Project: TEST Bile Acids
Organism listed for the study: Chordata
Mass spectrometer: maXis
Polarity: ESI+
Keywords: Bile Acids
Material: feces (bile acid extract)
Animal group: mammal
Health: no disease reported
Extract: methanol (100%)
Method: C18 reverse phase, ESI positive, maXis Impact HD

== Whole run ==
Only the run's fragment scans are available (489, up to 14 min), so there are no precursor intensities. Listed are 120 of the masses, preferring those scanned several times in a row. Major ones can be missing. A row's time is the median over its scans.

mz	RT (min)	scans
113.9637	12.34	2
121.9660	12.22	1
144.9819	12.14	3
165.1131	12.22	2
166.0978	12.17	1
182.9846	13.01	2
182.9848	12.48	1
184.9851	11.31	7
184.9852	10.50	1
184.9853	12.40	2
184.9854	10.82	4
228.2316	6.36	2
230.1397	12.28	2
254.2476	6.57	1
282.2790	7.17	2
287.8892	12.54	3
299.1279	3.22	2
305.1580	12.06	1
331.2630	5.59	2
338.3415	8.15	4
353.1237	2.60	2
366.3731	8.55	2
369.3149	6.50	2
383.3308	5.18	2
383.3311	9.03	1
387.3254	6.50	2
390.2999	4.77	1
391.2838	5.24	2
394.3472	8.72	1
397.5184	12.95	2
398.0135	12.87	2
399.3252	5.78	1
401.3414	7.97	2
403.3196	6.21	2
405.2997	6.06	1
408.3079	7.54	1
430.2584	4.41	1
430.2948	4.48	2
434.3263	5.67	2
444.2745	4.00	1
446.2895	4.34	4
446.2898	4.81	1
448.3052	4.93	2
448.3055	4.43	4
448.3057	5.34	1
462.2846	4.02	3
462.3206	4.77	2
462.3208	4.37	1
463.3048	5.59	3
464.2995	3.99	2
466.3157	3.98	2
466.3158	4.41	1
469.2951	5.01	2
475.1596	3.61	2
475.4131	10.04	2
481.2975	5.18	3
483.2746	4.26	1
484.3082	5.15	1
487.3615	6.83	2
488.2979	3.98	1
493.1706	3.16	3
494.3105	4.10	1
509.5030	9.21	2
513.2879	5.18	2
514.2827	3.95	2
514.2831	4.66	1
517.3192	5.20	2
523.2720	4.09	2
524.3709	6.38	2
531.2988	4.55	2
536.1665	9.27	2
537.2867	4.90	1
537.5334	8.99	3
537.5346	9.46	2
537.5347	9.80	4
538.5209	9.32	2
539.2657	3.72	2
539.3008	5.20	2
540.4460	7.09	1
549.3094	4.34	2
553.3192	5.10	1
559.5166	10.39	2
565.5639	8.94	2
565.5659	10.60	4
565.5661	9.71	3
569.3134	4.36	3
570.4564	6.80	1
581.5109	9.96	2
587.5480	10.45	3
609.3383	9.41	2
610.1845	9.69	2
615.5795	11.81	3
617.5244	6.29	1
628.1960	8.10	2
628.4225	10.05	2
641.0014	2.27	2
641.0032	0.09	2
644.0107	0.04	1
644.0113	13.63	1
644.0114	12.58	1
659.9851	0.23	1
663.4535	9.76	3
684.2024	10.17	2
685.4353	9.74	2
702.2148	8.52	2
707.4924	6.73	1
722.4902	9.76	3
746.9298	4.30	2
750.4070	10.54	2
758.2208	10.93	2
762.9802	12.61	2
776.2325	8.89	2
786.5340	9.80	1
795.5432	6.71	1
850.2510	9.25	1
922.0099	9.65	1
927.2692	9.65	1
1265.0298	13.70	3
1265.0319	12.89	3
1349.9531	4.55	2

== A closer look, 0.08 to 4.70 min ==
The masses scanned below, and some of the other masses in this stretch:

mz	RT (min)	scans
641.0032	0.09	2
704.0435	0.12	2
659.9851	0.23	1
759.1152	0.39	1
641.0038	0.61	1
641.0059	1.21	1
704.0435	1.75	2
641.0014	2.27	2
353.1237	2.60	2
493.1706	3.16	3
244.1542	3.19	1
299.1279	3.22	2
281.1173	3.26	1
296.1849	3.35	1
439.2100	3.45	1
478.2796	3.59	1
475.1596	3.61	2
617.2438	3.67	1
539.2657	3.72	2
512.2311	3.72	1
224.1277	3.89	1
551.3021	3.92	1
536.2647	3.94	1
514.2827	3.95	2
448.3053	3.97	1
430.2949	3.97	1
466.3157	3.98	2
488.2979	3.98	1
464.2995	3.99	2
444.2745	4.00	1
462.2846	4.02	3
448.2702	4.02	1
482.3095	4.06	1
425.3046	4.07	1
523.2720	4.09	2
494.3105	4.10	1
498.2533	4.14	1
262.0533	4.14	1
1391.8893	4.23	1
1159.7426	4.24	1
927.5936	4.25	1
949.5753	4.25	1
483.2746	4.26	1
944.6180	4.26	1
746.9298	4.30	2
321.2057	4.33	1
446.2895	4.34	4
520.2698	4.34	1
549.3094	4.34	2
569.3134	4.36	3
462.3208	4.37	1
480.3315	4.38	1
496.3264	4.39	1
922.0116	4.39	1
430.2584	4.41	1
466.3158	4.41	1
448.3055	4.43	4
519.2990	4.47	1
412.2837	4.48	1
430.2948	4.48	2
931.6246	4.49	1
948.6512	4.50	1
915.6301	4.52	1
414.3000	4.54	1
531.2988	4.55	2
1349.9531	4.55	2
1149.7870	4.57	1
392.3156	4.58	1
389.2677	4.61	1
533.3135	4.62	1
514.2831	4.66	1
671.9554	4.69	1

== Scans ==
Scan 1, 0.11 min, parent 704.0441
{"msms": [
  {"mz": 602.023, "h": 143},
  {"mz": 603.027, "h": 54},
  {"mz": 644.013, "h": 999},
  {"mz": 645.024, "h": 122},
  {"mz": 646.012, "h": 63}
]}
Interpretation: No confident formula. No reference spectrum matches.

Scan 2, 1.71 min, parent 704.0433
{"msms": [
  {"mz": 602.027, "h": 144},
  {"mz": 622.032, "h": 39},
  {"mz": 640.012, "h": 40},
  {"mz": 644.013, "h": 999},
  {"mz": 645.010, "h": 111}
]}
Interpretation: No confident formula. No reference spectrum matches.

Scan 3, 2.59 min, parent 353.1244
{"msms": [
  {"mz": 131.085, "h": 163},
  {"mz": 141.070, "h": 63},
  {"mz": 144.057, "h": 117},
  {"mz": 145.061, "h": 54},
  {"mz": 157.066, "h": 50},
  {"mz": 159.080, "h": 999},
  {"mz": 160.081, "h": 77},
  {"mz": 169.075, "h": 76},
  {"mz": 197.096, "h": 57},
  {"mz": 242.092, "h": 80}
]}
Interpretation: Low-mass fragments fit 141.070 C11H9+, 131.085 C10H11+. No confident formula. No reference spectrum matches.

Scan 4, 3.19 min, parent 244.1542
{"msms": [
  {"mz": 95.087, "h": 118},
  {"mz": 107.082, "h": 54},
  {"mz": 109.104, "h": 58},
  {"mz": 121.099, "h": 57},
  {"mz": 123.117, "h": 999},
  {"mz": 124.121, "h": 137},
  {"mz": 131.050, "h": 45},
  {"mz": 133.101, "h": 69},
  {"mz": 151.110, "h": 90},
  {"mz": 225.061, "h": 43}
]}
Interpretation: Ion formula C12H22NO4+; adduct and structure open.
Peak formulas, by exact mass:
- m/z 123.117 C9H15+ loss of C3H7NO4
- m/z 131.050 C9H7O+
- m/z 133.101 C10H13+

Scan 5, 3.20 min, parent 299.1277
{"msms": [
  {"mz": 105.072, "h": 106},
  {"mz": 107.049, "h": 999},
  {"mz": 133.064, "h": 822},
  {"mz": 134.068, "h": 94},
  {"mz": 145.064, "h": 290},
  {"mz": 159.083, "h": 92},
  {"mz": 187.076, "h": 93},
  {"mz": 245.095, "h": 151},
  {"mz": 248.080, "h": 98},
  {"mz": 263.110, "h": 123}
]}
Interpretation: Likely Enterolactone, O=C1OCC(Cc2cccc(O)c2)C1Cc1cccc(O)c1 (C18H18O4, [M+H]+). Class: Furanoid lignans.
Chance of each structure for C18H18O4 [M+H]+:
- Enterolactone, O=C1OCC(Cc2cccc(O)c2)C1Cc1cccc(O)c1 (0.87)
- other (0.13)
Peak formulas, by exact mass:
- m/z 107.049 C7H7O+ (piece *Cc1cccc(O)c1)
- m/z 133.064 C9H9O+ loss of C9H10O3
- m/z 145.064 C10H9O+ loss of C8H10O3
- m/z 187.076 C12H11O2+ loss of C6H8O2
- m/z 245.095 C18H13O+ loss of 3 H2O

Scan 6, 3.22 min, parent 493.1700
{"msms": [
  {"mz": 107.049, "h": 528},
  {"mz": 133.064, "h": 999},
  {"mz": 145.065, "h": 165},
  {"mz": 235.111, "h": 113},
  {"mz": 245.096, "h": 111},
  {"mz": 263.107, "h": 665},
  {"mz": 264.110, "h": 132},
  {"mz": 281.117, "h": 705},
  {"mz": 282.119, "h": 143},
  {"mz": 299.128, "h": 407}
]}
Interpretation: Likely formula C24H28O11 ([M+H]+, ion C24H29O11+). Class: Lignan glycosides.
Peak formulas, by exact mass:
- m/z 107.049 C7H7O+
- m/z 133.064 C9H9O+
- m/z 145.065 C10H9O+
- m/z 235.111 C17H15O+
- m/z 245.096 C18H13O+
- m/z 263.107 C18H15O2+
- m/z 281.117 C18H17O3+
- m/z 299.128 C18H19O4+ loss of C6H10O7

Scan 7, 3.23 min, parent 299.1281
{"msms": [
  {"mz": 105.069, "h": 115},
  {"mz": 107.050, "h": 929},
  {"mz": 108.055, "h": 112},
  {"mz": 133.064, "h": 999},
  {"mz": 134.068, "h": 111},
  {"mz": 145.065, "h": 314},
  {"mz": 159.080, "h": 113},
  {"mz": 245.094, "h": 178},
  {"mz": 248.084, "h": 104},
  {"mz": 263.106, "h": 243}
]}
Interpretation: Neutral losses: 2 H2O to 263.106. Low-mass fragments fit 105.069 C8H9+. No confident formula. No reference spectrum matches.

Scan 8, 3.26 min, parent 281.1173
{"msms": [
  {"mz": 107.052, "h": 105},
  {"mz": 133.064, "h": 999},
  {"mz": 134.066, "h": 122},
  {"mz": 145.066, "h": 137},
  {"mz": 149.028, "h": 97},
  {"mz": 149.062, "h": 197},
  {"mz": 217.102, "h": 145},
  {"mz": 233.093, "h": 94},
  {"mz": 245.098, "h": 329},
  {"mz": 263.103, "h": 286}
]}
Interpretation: Appears at about the same time as scan 5, and together they fit one molecule, C18H18O4, as [M+H]+ there and [M+H-H2O]+ here. The ion is then C18H17O3+.

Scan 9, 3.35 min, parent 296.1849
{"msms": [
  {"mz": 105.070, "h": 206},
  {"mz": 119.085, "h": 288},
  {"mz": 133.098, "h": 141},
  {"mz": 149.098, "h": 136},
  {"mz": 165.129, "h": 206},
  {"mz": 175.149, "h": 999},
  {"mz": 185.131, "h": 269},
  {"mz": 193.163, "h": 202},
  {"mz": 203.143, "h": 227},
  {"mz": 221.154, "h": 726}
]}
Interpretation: Ion formula C16H26NO4+; adduct and structure open.
Peak formulas, by exact mass:
- m/z 105.070 C8H9+ loss of C8H17NO4
- m/z 119.085 C9H11+ loss of C7H15NO4
- m/z 175.149 C13H19+ loss of C3H7NO4
- m/z 185.131 C14H17+
- m/z 203.143 C14H19O+ loss of C2H7NO3
- m/z 221.154 C14H21O2+ loss of C2H5NO2

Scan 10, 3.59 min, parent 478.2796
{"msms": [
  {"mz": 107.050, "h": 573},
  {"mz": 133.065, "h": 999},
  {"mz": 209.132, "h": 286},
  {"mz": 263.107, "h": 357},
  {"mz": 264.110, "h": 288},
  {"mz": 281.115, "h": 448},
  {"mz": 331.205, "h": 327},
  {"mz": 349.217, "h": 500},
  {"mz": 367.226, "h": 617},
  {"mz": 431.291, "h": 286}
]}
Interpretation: Ion formula probably C26H40NO7+.
Peak formulas, by exact mass:
- m/z 133.065 C9H9O+
- m/z 209.132 C16H17+
- m/z 331.205 C24H27O+
- m/z 349.217 C24H29O2+
- m/z 367.226 C24H31O3+

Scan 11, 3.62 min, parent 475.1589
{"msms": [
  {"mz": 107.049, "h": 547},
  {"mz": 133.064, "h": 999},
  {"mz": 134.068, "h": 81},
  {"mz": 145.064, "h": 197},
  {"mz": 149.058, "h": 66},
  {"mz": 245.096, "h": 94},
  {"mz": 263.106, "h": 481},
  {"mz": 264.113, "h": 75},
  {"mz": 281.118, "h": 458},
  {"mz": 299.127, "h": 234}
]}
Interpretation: Likely formula C24H26O10 ([M+H]+, ion C24H27O10+). Class: Lignan glycosides.
Chance of each structure for C24H26O10 [M+H]+:
- Enterolactone 3''-glucuronide, O=C1OCC(Cc2cccc(OC3OC(C(=O)O)C(O)C(O)C3O)c2)C1Cc1cccc(O)c1 (0.36)
- Enterolactone 3'-glucuronide, O=C1OCC(Cc2cccc(O)c2)C1Cc1cccc(OC2OC(C(=O)O)C(O)C(O)C2O)c1 (0.32)
- other (0.32)
Peak formulas, by exact mass:
- m/z 107.049 C7H7O+
- m/z 133.064 C9H9O+
- m/z 145.064 C10H9O+
- m/z 245.096 C18H13O+
- m/z 263.106 C18H15O2+
- m/z 281.118 C18H17O3+ loss of C6H10O7
- m/z 299.127 C18H19O4+ loss of C6H8O6

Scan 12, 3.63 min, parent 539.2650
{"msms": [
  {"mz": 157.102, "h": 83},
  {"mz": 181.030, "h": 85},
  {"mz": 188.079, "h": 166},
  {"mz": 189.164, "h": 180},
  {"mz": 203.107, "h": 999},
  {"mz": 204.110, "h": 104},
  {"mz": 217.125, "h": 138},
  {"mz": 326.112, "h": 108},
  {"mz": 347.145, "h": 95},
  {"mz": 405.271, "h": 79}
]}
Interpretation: Ion formula probably C32H35N4O4+.
Peak formulas, by exact mass:
- m/z 157.102 C12H13+
- m/z 189.164 C14H21+
- m/z 203.107 C13H15O2+
- m/z 326.112 C17H16N3O4+

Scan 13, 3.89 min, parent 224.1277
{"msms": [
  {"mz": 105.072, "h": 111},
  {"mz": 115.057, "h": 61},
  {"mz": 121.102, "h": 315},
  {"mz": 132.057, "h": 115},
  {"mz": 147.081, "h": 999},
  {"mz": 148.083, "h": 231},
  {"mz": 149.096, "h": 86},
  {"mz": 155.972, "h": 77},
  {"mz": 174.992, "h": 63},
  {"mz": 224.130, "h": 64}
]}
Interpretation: Ion formula C12H18NO3+; adduct and structure open.
Peak formulas, by exact mass:
- m/z 121.102 C9H13+ loss of C3H5NO3
- m/z 132.057 C9H8O+•
- m/z 147.081 C10H11O+ loss of C2H7NO2
- m/z 149.096 C10H13O+ loss of C2H5NO2

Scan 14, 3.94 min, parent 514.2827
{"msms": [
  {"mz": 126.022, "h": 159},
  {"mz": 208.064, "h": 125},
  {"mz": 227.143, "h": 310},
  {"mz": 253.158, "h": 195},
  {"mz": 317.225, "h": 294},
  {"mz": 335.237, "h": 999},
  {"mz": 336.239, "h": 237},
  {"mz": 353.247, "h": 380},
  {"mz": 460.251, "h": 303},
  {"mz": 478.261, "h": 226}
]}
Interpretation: Likely 7-oxo-taurodeoxycholate, CC(CCC(=O)NCCS(=O)(=O)O)C1CCC2C3C(=O)CC4CC(O)CCC4(C)C3CC(O)C12C (C26H43NO7S, [M+H]+).
Chance of each structure for C26H43NO7S [M+H]+:
- 7-oxo-taurodeoxycholate, CC(CCC(=O)NCCS(=O)(=O)O)C1CCC2C3C(=O)CC4CC(O)CCC4(C)C3CC(O)C12C (0.70)
- other (0.30)
Peak formulas, by exact mass:
- m/z 126.022 C2H8NO3S+
- m/z 208.064 C7H14NO4S+ (piece *C(C)CCC(=O)NCCS(=O)(=O)O)
- m/z 227.143 C16H19O+
- m/z 253.158 C18H21O+
- m/z 317.225 C24H29+
- m/z 335.237 C24H31O+
- m/z 353.247 C24H33O2+
- m/z 460.251 C26H38NO4S+ loss of 3 H2O
- m/z 478.261 C26H40NO5S+ loss of 2 H2O

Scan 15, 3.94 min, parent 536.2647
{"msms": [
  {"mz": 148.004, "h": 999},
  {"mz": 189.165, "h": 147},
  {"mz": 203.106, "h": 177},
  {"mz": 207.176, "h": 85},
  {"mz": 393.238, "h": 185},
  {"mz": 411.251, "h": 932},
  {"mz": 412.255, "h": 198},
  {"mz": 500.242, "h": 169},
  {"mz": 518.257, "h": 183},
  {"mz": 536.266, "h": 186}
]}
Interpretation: Comes out with scan 14, and together they fit one molecule, C26H43NO7S, as [M+H]+ there and [M+Na]+ here. From this scan alone: Level 3: C26H43NO7S | [M+Na]+ | CC(CCC(=O)NCCS(=O)(=O)O)C1CCC2C3C(O)CC4CC(=O)CCC4(C)C3CC(O)C12C or isomer.
Peak formulas, by exact mass:
- m/z 148.004 C2H7NNaO3S+
- m/z 411.251 C24H36NaO4+ loss of C2H7NO3S
- m/z 536.266 C26H43NNaO7S+ (precursor)

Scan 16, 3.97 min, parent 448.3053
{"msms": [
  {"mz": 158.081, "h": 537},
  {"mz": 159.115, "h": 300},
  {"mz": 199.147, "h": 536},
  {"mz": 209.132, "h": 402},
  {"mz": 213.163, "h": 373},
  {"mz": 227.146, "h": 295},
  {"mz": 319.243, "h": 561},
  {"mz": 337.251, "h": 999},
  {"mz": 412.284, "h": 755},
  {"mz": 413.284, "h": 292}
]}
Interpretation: [M+H-H2O]+ of glycocholic acid (C26H43NO6); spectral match. C12CC(O)CCC1(C)C1CC(O)C3(C)C(C(C)CCC(=O)NCC(=O)O)CCC3C1C(O)C2 A positional isomer or stereoisomer could give the same spectrum. Class: Lipids and lipid-like molecules > Steroids and steroid derivatives.
Peak formulas, by exact mass:
- m/z 158.081 C7H12NO3+ (piece *C(C)CCC(=O)NCC(=O)O)
- m/z 209.132 C16H17+
- m/z 213.163 C16H21+
- m/z 319.243 C24H31+
- m/z 337.251 C24H33O+
- m/z 412.284 C26H38NO3+ loss of 2 H2O

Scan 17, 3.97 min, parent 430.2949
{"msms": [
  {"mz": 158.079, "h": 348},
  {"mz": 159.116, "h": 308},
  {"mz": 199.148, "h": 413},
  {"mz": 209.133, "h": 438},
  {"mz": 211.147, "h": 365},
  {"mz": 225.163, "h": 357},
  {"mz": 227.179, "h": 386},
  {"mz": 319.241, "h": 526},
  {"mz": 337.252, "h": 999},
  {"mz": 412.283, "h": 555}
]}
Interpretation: Elutes with scan 16, and together they fit one molecule, C26H43NO6, as [M+H-H2O]+ there and [M+H-2H2O]+ here. Neutral formula C26H43NO6 ([M+H-2H2O]+); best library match glycocholic acid, SMILES O=C(O)CNC(=O)CCC(C)C1CCC2C3C(O)CC4CC(O)CCC4(C)C3CC(O)C12C. A positional isomer or stereoisomer could give the same spectrum. (Lipids and lipid-like molecules > Steroids and steroid derivatives).
Peak formulas, by exact mass:
- m/z 159.116 C12H15+
- m/z 199.148 C15H19+
- m/z 209.133 C16H17+
- m/z 211.147 C16H19+
- m/z 225.163 C17H21+
- m/z 227.179 C17H23+
- m/z 319.241 C24H31+
- m/z 337.252 C24H33O+ loss of C2H7NO3
- m/z 412.283 C26H38NO3+ loss of H2O

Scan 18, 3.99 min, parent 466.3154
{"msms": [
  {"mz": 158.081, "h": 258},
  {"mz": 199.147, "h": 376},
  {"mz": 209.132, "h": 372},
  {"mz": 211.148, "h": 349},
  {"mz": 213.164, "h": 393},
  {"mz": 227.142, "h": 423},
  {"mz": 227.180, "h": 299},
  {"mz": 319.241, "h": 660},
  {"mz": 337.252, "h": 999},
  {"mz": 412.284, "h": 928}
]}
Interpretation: Comes out with scan 16, and together they fit one molecule, C26H43NO6, as [M+H-H2O]+ there and [M+H]+ here. [M+H]+ of glycocholic acid (C26H43NO6); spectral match. CC(CCC(=O)NCC(=O)O)C1CCC2C3C(O)CC4CC(O)CCC4(C)C3CC(O)C12C No standard was run, so an isomer is possible.
Peak formulas, by exact mass:
- m/z 158.081 C7H12NO3+ (piece *C(C)CCC(=O)NCC(=O)O)
- m/z 199.147 C15H19+
- m/z 209.132 C16H17+
- m/z 211.148 C16H19+
- m/z 213.164 C16H21+
- m/z 227.142 C16H19O+
- m/z 227.180 C17H23+
- m/z 319.241 C24H31+
- m/z 337.252 C24H33O+
- m/z 412.284 C26H38NO3+ loss of 3 H2O

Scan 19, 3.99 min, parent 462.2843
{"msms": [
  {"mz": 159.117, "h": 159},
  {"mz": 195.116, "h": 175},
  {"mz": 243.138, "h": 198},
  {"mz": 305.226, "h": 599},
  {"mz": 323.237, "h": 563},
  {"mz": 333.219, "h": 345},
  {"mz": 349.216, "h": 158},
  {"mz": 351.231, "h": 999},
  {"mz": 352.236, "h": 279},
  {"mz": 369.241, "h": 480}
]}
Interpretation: Ion formula C26H40NO6+; adduct and structure open. Class: Steroids and steroid derivatives.
Peak formulas, by exact mass:
- m/z 159.117 C12H15+
- m/z 195.116 C15H15+
- m/z 243.138 C16H19O2+
- m/z 305.226 C23H29+
- m/z 323.237 C23H31O+ loss of C3H9NO5
- m/z 333.219 C24H29O+
- m/z 349.216 C24H29O2+
- m/z 351.231 C24H31O2+
- m/z 369.241 C24H33O3+ loss of C2H7NO3

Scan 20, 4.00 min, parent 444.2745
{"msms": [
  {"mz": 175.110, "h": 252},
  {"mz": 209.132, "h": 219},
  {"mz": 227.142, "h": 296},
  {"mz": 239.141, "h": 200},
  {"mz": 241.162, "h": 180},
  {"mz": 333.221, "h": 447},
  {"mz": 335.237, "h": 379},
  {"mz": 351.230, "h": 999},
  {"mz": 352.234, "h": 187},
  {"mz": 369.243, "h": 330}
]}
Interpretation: Ion formula C26H38NO5+; adduct and structure open. Class: Steroids and steroid derivatives.
Peak formulas, by exact mass:
- m/z 209.132 C16H17+
- m/z 227.142 C16H19O+
- m/z 333.221 C24H29O+
- m/z 335.237 C24H31O+ loss of C2H7NO4
- m/z 351.230 C24H31O2+ loss of C2H7NO3

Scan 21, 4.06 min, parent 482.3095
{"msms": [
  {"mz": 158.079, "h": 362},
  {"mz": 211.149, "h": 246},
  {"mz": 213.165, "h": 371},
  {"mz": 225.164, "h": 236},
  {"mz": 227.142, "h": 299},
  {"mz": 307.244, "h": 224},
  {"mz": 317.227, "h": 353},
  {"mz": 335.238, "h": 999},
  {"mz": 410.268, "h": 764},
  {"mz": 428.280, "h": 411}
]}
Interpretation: Ion formula probably C26H44NO7+. Another ion of the same compound would help confirm this.

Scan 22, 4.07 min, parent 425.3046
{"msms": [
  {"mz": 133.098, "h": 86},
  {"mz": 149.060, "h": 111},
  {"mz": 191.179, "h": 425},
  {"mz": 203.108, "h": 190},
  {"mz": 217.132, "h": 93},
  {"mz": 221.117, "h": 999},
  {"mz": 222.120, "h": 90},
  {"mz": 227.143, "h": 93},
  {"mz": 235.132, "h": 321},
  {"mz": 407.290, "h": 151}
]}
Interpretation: Ion formula C28H41O3+; adduct and structure open.
Peak formulas, by exact mass:
- m/z 149.060 C9H9O2+
- m/z 191.179 C14H23+
- m/z 221.117 C13H17O3+
- m/z 227.143 C16H19O+ loss of C12H22O2
- m/z 235.132 C14H19O3+ loss of C14H22

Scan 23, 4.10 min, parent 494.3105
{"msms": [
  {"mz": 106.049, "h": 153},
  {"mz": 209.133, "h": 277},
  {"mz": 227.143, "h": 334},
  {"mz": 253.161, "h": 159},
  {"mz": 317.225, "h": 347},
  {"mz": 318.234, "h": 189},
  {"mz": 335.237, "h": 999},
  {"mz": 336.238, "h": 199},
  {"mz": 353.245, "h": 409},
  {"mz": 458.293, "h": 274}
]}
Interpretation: Likely formula C27H43NO7 ([M+H]+, ion C27H44NO7+). Class: Steroids and steroid derivatives.
Peak formulas, by exact mass:
- m/z 106.049 C3H8NO3+
- m/z 209.133 C16H17+
- m/z 227.143 C16H19O+
- m/z 317.225 C24H29+
- m/z 318.234 C24H30+•
- m/z 335.237 C24H31O+

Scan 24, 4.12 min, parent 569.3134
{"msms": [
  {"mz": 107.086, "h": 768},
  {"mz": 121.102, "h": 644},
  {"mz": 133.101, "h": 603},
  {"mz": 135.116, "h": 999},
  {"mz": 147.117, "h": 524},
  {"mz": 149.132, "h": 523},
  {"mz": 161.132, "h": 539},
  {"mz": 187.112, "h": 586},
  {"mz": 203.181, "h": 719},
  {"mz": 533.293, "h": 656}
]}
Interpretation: Ion formula probably C30H49O8S+.
Peak formulas, by exact mass:
- m/z 107.086 C8H11+
- m/z 121.102 C9H13+
- m/z 133.101 C10H13+
- m/z 135.116 C10H15+
- m/z 147.117 C11H15+
- m/z 149.132 C11H17+
- m/z 161.132 C12H17+
- m/z 187.112 C13H15O+
- m/z 533.293 C30H45O6S+ loss of 2 H2O

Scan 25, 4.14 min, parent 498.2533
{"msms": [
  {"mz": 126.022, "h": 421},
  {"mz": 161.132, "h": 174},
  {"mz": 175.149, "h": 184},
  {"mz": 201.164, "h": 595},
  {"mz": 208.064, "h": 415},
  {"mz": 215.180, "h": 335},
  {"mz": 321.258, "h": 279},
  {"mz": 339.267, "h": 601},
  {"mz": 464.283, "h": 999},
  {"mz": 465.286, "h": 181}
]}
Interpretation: Low-mass fragments fit 161.132 C12H17+. No confident formula. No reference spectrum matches.

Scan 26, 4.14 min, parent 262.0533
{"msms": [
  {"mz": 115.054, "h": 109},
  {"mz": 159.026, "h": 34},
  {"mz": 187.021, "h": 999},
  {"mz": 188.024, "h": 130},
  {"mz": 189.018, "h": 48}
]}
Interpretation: Ion formula probably C13H12NO3S+.
Peak formulas, by exact mass:
- m/z 115.054 C9H7+ loss of C4H5NO3S
- m/z 187.021 C11H7OS+ loss of C2H5NO2

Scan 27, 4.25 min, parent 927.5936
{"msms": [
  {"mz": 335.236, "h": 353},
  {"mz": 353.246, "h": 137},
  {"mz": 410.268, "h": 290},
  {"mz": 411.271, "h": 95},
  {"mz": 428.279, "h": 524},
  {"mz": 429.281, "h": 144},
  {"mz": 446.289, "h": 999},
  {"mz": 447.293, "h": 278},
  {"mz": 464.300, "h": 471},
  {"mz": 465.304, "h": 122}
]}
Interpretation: Ion formula C52H83N2O12+; adduct and structure open. Class: Steroids and steroid derivatives.
Peak formulas, by exact mass:
- m/z 335.236 C24H31O+
- m/z 353.246 C24H33O2+
- m/z 410.268 C26H36NO3+
- m/z 428.279 C26H38NO4+
- m/z 446.289 C26H40NO5+
- m/z 464.300 C26H42NO6+

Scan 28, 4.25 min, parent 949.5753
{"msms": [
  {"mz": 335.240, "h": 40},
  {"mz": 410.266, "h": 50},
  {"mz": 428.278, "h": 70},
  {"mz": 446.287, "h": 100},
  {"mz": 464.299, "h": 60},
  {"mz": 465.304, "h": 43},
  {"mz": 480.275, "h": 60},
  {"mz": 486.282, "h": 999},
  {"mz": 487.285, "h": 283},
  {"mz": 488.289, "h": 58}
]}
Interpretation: Ion formula probably C52H82N2NaO12+. Another ion of the same compound would help confirm this.
Peak formulas, by exact mass:
- m/z 410.266 C24H37NNaO3+
- m/z 428.278 C26H38NO4+
- m/z 446.287 C24H41NNaO5+
- m/z 464.299 C26H42NO6+
- m/z 465.304 C23H45O9+
- m/z 486.282 C26H41NNaO6+

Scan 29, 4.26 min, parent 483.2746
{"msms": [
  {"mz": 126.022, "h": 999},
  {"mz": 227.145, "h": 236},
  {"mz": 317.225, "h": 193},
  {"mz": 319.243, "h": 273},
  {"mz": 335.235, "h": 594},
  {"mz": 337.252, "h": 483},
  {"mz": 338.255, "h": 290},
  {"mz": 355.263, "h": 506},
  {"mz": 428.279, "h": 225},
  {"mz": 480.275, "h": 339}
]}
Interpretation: No confident formula. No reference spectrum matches.

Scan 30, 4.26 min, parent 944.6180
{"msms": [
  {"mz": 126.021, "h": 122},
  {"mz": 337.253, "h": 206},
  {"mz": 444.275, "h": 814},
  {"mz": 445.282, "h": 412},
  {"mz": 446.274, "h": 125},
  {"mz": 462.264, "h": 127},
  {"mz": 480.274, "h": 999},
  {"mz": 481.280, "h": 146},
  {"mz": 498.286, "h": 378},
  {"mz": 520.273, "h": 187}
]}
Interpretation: Ion formula probably C52H86N3O12+. Another ion of the same compound would help confirm this.
Peak formulas, by exact mass:
- m/z 444.275 C26H38NO5+
- m/z 445.282 C26H39NO5+•
- m/z 446.274 C22H40NO8+
- m/z 480.274 C29H38NO5+
- m/z 498.286 C32H38N2O3+•
- m/z 520.273 C24H42NO11+

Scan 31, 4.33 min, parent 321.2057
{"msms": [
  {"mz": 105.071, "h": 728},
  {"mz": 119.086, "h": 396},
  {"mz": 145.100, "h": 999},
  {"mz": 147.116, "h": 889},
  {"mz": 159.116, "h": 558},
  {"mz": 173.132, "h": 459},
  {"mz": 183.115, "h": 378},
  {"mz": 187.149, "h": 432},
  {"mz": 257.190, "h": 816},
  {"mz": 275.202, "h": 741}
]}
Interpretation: Likely formula C19H28O4 ([M+H]+, ion C19H29O4+).
Chance of each structure for C19H28O4 [M+H]+:
- CC12CCC3C(COC(=O)C4CC(O)CCC43C)C1CCC2=O (0.07)
- CC12C(=O)OC(=O)CC1CCC1C2CCC2(C)C1CCC2(C)O (0.03)
- other (0.90)
Peak formulas, by exact mass:
- m/z 105.071 C8H9+
- m/z 119.086 C9H11+
- m/z 145.100 C11H13+ loss of C8H16O4
- m/z 147.116 C11H15+ loss of C8H14O4
- m/z 159.116 C12H15+ loss of C7H14O4
- m/z 173.132 C13H17+ loss of C6H12O4
- m/z 257.190 C18H25O+ loss of CH2O2 + H2O

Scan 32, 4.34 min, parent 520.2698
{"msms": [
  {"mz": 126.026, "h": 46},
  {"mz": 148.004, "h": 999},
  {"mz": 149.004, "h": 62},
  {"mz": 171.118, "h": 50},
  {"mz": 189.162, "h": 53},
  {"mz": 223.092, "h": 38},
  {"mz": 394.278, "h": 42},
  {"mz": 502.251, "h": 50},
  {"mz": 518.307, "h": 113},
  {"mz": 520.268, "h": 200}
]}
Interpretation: Likely formula C26H43NO6S ([M+Na]+, ion C26H43NNaO6S+). Class: Steroids and steroid derivatives.
Peak formulas, by exact mass:
- m/z 148.004 C2H7NNaO3S+
- m/z 394.278 C23H40NO2S+ loss of C3H3NaO4
- m/z 520.268 C26H43NNaO6S+ (precursor)

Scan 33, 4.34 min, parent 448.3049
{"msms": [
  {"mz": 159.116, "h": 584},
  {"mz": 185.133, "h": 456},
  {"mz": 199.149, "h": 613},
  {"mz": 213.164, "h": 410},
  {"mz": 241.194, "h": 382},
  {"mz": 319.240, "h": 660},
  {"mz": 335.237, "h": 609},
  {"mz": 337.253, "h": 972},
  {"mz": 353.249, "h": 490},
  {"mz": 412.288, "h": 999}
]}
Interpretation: Ion formula C26H42NO5+; adduct and structure open. A better scan would help confirm this.

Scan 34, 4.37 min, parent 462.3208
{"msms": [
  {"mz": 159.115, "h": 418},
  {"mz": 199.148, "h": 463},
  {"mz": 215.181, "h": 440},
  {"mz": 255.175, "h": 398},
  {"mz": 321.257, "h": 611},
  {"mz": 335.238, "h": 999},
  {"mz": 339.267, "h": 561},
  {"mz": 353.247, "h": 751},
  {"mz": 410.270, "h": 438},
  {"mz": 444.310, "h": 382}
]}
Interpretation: Ion formula C27H44NO5+; adduct and structure open.

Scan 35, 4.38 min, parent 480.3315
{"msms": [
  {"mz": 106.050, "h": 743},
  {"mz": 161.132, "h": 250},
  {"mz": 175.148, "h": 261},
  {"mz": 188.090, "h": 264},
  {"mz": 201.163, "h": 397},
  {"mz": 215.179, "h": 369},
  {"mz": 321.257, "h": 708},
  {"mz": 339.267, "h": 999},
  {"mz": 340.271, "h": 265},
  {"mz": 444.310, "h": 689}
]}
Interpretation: Likely formula C27H45NO6 ([M+H]+, ion C27H46NO6+). Class: Steroids and steroid derivatives.
Peak formulas, by exact mass:
- m/z 106.050 C3H8NO3+
- m/z 161.132 C12H17+
- m/z 175.148 C13H19+
- m/z 188.090 C8H14NO4+
- m/z 201.163 C15H21+
- m/z 215.179 C16H23+
- m/z 321.257 C24H33+
- m/z 339.267 C24H35O+
- m/z 444.310 C27H42NO4+ loss of 2 H2O

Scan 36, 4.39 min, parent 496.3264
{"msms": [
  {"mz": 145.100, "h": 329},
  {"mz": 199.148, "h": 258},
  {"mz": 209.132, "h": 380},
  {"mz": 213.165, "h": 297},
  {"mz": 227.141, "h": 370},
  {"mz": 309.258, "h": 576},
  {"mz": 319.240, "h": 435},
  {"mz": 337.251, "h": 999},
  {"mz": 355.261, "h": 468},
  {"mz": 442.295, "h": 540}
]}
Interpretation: [M+H]+ of C27H45NO7; a weak lead is Ser-CA, CC(CCC(=O)NC(CO)C(=O)O)C1CCC2C3C(O)CC4CC(O)CCC4(C)C3CC(O)C12C or something close to it.

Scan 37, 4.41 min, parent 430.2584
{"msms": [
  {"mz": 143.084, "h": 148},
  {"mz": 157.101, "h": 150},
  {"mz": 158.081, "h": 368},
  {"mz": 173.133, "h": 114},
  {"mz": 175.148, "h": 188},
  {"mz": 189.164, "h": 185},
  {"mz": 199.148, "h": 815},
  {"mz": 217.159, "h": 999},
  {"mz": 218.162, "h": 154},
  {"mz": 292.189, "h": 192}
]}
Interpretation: Ion formula probably C25H36NO5+.
Peak formulas, by exact mass:
- m/z 157.101 C12H13+
- m/z 158.081 C7H12NO3+
- m/z 175.148 C13H19+
- m/z 189.164 C14H21+
- m/z 199.148 C15H19+
- m/z 217.159 C15H21O+
- m/z 292.189 C17H26NO3+ loss of C8H10O2

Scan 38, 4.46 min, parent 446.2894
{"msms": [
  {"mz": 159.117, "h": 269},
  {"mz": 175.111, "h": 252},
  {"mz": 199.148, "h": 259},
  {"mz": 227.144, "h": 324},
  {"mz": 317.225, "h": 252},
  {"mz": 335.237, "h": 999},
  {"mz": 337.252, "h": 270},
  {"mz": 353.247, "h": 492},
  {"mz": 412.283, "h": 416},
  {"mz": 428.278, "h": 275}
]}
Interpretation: Level 3: related to the [M+H-H2O]+ ion of glycohyocholic acid, CC(CCC(=O)NCC(=O)O)C1CCC2C3C(O)C(O)C4CC(O)CCC4(C)C3CCC12C, with -H2 (-2.0157 Da). (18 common, 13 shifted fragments) That gives C26H40NO5+. Treat the relationship as a lead only.
Peak formulas, by exact mass:
- m/z 159.117 C12H15+
- m/z 175.111 C12H15O+
- m/z 199.148 C15H19+
- m/z 317.225 C24H29+
- m/z 335.237 C24H31O+
- m/z 337.252 C24H33O+ loss of C2H7NO4
- m/z 353.247 C24H33O2+ loss of C2H7NO3
- m/z 428.278 C26H38NO4+ loss of H2O

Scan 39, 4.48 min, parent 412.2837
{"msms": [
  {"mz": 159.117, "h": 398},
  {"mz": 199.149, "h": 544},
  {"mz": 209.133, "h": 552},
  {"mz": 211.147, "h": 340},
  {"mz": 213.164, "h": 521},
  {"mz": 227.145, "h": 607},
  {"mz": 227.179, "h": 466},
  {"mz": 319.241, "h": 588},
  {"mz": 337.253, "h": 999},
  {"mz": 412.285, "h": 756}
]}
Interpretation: Ion formula C26H38NO3+; adduct and structure open. Class: Steroids and steroid derivatives. May be an in-source fragment.
Peak formulas, by exact mass:
- m/z 159.117 C12H15+
- m/z 209.133 C16H17+
- m/z 211.147 C16H19+
- m/z 213.164 C16H21+ loss of C10H17NO3
- m/z 227.179 C17H23+ loss of C9H15NO3
- m/z 319.241 C24H31+ loss of C2H7NO3
- m/z 412.285 C26H38NO3+ (precursor)

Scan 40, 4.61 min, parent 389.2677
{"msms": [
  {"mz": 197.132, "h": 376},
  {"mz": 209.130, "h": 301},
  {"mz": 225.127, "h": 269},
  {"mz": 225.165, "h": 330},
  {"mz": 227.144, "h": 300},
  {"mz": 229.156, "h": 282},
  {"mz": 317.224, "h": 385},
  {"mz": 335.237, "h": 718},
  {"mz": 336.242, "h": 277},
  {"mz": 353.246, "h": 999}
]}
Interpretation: Neutral losses: 2 H2O to 353.246, 3 H2O to 335.237. No confident formula. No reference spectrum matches.

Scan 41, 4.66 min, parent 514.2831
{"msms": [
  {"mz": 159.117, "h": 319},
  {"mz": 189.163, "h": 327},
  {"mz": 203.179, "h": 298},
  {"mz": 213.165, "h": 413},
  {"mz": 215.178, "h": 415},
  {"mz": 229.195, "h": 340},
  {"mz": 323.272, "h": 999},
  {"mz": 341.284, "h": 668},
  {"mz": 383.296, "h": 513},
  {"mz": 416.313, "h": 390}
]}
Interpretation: Low-mass fragments fit 159.117 C12H15+. No confident formula. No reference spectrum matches.

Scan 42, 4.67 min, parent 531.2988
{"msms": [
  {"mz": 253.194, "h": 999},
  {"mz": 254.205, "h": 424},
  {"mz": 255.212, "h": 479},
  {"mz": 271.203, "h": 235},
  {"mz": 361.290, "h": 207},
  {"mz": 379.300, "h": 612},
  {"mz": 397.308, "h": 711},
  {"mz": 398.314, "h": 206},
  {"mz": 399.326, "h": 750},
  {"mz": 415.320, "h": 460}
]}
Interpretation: Ion formula C27H47O8S+; adduct and structure open.

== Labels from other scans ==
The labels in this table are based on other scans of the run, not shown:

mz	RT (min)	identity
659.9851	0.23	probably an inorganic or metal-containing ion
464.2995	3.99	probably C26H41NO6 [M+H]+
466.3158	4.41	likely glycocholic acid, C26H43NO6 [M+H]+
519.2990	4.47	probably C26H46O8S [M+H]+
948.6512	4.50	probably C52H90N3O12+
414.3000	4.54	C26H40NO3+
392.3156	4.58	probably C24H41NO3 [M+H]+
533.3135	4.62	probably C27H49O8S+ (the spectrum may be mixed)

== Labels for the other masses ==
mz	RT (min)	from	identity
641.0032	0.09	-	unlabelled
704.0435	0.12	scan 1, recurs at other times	unlabelled (perhaps background, or a peak's tail)
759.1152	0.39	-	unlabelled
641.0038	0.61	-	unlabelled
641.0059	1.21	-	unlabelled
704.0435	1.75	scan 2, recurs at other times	unlabelled (perhaps background, or a peak's tail)
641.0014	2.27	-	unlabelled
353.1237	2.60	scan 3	unlabelled
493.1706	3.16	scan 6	probably C24H28O11 [M+H]+
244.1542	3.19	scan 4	C12H22NO4+
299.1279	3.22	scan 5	likely Enterolactone, C18H18O4 [M+H]+
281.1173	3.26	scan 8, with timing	probably [M+H-H2O]+ of the molecule that gives 299.1279 (likely Enterolactone)
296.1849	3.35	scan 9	C16H26NO4+
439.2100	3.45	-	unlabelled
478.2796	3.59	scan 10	tentatively C26H40NO7+
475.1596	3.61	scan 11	probably C24H26O10 [M+H]+
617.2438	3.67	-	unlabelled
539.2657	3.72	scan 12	tentatively C32H35N4O4+
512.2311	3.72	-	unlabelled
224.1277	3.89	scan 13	C12H18NO3+
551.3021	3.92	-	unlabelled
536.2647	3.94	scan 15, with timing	tentatively CC(CCC(=O)NCCS(=O)(=O)O)C1CCC2C3C(O)CC4CC(=O)CCC4(C)C3CC(O)C12C or an isomer, C26H43NO7S [M+Na]+, though it may just be [M+Na]+ of the molecule that gives 514.2827 (likely 7-oxo-taurodeoxycholate)
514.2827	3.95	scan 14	likely 7-oxo-taurodeoxycholate, C26H43NO7S [M+H]+
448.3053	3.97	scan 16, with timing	probably [M+H-H2O]+ of the molecule that gives 466.3157 (putatively glycocholic acid)
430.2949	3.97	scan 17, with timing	probably [M+H-2H2O]+ of the molecule that gives 466.3157 (putatively glycocholic acid)
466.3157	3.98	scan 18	putatively glycocholic acid, C26H43NO6 [M+H]+
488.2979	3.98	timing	probably [M+Na]+ of the molecule that gives 466.3157 (putatively glycocholic acid)
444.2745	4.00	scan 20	C26H38NO5+
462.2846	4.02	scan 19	C26H40NO6+
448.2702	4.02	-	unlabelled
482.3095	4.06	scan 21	tentatively C26H44NO7+
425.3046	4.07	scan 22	C28H41O3+
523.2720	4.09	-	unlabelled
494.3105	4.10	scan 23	probably C27H43NO7 [M+H]+
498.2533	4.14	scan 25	unlabelled
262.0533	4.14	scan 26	tentatively C13H12NO3S+
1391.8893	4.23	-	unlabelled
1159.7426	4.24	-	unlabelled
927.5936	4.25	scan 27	C52H83N2O12+
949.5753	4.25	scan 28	tentatively C52H82N2NaO12+
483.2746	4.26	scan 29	unlabelled
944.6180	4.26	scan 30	tentatively C52H86N3O12+
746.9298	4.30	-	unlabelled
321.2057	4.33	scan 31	probably C19H28O4 [M+H]+
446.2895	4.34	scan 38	C26H40NO5+
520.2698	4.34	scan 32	probably C26H43NO6S [M+Na]+
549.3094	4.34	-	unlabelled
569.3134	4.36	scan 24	tentatively C30H49O8S+
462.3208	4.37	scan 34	probably C27H44NO5+
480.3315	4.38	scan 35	probably C27H45NO6 [M+H]+
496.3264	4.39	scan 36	tentatively Ser-CA or an isomer, C27H45NO7 [M+H]+
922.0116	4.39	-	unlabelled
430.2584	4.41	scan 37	tentatively C25H36NO5+
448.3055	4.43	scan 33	probably C26H42NO5+
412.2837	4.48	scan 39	C26H38NO3+
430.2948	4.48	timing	probably [M+H-2H2O]+ of the molecule that gives 466.3158 (likely glycocholic acid)
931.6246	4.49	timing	probably [2M+H]+ of the molecule that gives 466.3158 (likely glycocholic acid)
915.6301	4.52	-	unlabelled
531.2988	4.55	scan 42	probably C27H47O8S+
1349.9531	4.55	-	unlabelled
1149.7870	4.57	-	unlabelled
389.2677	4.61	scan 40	unlabelled
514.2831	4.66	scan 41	unlabelled
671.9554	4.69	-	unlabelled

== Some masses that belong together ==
- At 3.22 min, 2 masses probably come from one molecule, likely Enterolactone (C18H18O4): 299.1279 [M+H]+ and 281.1173 [M+H-H2O]+.
- At 3.98 min, 4 masses probably come from one molecule, putatively glycocholic acid (C26H43NO6): 466.3157 [M+H]+, 488.2979 [M+Na]+, 448.3053 [M+H-H2O]+ and 430.2949 [M+H-2H2O]+.
- At 4.41 min, 3 masses probably come from one molecule, likely glycocholic acid (C26H43NO6): 466.3158 [M+H]+, 430.2948 [M+H-2H2O]+ and 931.6246 [2M+H]+.